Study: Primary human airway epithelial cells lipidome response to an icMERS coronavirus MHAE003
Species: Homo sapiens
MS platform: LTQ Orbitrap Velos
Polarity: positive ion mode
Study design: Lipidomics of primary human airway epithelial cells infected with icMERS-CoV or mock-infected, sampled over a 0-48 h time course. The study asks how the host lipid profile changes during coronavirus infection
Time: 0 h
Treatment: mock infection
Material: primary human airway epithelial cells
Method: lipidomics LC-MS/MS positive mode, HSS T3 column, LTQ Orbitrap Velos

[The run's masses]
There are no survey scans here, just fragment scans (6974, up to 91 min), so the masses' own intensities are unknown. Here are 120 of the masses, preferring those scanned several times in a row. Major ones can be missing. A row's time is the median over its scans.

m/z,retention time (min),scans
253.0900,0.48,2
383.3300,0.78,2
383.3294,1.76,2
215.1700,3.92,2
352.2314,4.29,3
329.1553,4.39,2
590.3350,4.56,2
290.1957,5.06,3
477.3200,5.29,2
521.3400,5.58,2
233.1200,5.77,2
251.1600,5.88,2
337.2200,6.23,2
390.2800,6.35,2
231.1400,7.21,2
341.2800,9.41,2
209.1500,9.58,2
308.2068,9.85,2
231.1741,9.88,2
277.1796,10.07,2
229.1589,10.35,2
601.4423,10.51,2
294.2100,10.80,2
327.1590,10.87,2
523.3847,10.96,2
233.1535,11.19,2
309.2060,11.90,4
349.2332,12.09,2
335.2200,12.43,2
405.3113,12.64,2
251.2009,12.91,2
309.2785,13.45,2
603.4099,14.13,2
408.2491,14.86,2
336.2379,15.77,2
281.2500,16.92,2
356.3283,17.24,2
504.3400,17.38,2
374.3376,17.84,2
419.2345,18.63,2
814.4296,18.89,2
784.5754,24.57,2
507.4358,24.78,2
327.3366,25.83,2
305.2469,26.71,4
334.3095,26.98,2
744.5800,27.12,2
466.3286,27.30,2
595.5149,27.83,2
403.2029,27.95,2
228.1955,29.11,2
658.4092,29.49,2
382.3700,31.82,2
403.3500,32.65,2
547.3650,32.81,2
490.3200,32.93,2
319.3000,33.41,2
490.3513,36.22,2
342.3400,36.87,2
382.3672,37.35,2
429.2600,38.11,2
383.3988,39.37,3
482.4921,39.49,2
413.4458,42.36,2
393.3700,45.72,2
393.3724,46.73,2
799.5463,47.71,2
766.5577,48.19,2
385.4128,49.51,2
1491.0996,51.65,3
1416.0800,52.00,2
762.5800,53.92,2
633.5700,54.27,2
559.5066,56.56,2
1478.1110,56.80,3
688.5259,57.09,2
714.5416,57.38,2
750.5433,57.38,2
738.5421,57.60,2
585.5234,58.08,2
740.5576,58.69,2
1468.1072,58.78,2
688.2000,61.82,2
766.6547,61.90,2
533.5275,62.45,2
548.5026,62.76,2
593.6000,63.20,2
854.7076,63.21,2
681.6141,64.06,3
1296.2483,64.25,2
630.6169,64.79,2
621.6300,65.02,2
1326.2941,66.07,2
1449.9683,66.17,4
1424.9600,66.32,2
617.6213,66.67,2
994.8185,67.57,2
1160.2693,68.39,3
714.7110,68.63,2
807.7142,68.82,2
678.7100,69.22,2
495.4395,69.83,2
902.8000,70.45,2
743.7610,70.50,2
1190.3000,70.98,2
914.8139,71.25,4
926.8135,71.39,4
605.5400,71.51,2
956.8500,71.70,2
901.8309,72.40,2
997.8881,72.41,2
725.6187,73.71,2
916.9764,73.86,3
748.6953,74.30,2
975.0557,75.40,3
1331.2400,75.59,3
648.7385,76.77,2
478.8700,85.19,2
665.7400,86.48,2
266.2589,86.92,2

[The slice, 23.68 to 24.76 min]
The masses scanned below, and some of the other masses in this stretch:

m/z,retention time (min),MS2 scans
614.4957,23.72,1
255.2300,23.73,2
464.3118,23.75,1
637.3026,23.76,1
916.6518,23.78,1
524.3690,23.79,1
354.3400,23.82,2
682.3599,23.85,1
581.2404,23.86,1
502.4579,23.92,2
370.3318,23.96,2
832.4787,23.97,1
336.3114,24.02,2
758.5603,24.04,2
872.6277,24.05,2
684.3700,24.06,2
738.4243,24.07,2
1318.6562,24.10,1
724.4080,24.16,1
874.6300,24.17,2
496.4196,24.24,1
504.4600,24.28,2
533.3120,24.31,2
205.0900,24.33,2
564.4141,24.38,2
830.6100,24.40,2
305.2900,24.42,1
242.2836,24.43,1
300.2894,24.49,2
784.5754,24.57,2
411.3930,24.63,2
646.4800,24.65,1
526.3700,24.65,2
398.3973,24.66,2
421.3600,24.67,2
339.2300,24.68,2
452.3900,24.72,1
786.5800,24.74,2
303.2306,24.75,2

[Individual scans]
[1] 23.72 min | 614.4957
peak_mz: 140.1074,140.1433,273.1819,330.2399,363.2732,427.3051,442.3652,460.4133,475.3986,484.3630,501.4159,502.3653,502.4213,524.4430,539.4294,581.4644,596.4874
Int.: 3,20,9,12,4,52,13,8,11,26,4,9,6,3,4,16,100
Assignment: Ion C35H68NO7+; neutral C35H67NO7, RDBE 3; structure open.

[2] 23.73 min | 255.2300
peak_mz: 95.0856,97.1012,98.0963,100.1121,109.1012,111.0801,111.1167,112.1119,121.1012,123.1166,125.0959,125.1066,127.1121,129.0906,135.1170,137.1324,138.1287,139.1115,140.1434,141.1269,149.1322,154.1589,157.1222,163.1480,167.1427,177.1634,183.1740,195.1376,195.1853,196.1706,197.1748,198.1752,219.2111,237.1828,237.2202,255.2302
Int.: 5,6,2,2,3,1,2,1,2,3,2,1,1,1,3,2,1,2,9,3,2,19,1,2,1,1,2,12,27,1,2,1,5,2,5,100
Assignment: C16H31O2+; most likely C16H30O2 as [M+H]+. No structure assigned.

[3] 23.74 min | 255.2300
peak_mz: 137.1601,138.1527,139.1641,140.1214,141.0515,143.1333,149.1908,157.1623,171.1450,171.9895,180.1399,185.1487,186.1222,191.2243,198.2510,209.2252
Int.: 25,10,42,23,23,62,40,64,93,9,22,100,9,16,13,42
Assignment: Tentative composition C16H31O2+. This scan alone may not settle the call. Some main peaks are unassigned, so the spectrum may be mixed.

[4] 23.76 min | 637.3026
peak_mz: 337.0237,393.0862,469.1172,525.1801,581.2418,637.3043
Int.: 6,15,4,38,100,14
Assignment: Tentative composition C33H51O8P2+. Another ion of the same compound would help confirm this. (p = 0.67)

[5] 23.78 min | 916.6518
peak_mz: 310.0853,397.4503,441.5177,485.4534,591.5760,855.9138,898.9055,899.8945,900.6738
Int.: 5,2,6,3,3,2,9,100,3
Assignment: Tentative composition C46H94NO16+. This scan alone may not settle the call. Some main peaks are unassigned, so the spectrum may be mixed.

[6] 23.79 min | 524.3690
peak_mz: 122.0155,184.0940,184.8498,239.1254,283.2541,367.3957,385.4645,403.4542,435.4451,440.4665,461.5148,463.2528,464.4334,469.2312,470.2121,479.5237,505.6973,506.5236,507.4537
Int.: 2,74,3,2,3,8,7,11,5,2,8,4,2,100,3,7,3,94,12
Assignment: Tentative composition C26H55NO7P+. This scan alone may not settle the call. Some main peaks are unassigned, so the spectrum may be mixed.

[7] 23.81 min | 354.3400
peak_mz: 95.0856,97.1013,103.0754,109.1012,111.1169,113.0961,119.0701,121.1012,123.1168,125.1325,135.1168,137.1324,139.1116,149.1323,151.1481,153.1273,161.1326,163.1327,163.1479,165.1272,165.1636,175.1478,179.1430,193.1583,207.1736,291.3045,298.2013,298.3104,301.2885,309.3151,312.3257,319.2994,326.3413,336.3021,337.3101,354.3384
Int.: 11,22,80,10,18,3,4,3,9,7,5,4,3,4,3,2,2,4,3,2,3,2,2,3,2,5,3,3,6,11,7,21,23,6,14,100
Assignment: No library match. Formula: undetermined. By mass alone: 123.1168 C9H15+, 111.1169 C8H15+, 109.1012 C8H13+, 97.1013 C7H13+, 95.0856 C7H11+.

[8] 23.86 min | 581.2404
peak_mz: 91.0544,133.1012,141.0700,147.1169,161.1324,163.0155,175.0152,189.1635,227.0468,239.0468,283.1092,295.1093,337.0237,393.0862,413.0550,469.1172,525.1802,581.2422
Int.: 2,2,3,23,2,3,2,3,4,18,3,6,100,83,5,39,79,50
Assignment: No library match. Formula candidates: C23H42NaO15+ 0.08. Neutral losses: C4H8 to 525.1802. By mass alone: 147.1169 C11H15+.

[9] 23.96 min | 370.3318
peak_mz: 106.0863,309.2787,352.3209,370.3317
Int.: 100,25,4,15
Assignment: Probably FA 18:1 amide of diethanolamine, C22H43NO3, as [M+H]+. (p = 0.73)

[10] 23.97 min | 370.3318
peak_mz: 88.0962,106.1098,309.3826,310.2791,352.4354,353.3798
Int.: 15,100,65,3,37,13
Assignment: Composition C22H44NO3+; not identified further. This scan alone may not settle the call. Some main peaks are unassigned, so the spectrum may be mixed.

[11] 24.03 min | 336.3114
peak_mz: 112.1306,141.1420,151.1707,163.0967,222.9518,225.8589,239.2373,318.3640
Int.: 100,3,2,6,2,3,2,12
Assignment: Composition C19H38N5+; not identified further. This scan alone may not settle the call. Some main peaks are unassigned, so the spectrum may be mixed.

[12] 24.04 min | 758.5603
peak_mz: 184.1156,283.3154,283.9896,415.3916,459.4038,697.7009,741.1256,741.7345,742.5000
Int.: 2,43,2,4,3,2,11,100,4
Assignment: Composition C38H80NO13+; not identified further. This scan alone may not settle the call. Some main peaks are unassigned, so the spectrum may be mixed.

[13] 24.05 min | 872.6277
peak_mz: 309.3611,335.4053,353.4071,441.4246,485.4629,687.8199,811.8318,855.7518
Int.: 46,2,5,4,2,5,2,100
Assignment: Composition C44H90NO15+; not identified further. This scan alone may not settle the call. Some main peaks are unassigned, so the spectrum may be mixed.

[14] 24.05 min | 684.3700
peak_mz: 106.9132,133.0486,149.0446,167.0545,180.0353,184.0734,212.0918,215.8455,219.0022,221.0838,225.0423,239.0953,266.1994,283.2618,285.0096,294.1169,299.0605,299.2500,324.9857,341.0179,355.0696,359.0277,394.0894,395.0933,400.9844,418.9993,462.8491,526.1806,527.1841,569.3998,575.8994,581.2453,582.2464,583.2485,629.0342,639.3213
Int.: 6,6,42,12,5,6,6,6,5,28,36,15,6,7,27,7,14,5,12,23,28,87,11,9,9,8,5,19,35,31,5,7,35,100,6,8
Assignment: Likely siloxane background ion. (p = 0.95)

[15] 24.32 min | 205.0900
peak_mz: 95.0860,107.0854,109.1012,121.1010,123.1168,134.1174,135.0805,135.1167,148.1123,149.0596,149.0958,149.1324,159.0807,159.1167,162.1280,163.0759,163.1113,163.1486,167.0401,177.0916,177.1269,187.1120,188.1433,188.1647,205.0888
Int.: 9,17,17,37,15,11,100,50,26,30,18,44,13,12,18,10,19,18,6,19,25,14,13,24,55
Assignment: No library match. Formula: undetermined. By mass alone: 159.1167 C12H15+, 134.1174 C6H16NO2+, 123.1168 C9H15+, 109.1012 C8H13+, 95.0860 C7H11+.

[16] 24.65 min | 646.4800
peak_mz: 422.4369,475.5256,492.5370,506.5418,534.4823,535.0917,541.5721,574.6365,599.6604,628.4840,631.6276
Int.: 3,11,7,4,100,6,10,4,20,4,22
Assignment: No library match. Formula candidates: C35H69NO7P+ 0.23.

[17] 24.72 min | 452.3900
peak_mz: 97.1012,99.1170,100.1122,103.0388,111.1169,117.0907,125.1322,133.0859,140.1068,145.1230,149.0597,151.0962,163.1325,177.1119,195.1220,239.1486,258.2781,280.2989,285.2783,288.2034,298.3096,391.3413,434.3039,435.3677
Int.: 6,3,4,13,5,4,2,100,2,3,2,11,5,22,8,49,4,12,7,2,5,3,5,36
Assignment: Tentatively CCCCCCCCCCCCCCOCCOCCOCCOCCOCCO or a related isomer (C24H50O6, [M+NH4]+). (p = 0.52). Class: Organooxygen compounds.
Structure candidates for C24H50O6 [M+NH4]+, most likely first: CCCCCCCCCCCCCCOCCOCCOCCOCCOCCO, p=42% | not listed, p=58%

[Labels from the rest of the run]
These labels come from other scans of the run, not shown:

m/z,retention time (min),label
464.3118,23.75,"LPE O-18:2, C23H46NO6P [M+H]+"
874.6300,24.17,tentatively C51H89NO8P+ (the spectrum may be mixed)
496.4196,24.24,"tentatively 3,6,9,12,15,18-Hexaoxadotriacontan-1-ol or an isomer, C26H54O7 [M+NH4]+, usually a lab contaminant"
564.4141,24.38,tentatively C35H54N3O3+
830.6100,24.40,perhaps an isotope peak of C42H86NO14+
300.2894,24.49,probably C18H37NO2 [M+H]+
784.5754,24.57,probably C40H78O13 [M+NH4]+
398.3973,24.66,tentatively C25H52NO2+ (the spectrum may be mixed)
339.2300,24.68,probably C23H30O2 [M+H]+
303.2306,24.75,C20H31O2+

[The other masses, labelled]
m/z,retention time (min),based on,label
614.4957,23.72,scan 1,C35H68NO7+
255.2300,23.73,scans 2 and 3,probably C16H30O2 [M+H]+
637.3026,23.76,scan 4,tentatively C33H51O8P2+
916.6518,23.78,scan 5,tentatively C46H94NO16+ (the spectrum may be mixed)
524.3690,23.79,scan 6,tentatively C26H55NO7P+ (the spectrum may be mixed)
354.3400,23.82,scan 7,not assigned
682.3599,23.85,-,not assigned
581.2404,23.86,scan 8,not assigned
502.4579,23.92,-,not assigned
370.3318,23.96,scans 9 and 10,"likely FA 18:1 amide of diethanolamine, C22H43NO3 [M+H]+, usually a lab contaminant"
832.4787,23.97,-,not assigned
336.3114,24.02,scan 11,probably C19H38N5+ (the spectrum may be mixed)
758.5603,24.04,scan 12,probably C38H80NO13+ (the spectrum may be mixed)
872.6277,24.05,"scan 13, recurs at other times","probably C44H90NO15+ (the spectrum may be mixed) (perhaps background, or a peak's tail)"
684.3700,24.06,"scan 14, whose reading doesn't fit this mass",not assigned
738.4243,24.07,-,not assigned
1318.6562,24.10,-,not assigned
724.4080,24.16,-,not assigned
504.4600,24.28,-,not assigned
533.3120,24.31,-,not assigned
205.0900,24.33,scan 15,not assigned
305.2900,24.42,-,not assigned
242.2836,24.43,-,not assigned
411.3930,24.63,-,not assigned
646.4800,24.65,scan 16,not assigned
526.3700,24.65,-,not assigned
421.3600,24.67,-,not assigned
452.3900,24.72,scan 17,"tentatively CCCCCCCCCCCCCCOCCOCCOCCOCCOCCO or an isomer, C24H50O6 [M+NH4]+, usually a lab contaminant"
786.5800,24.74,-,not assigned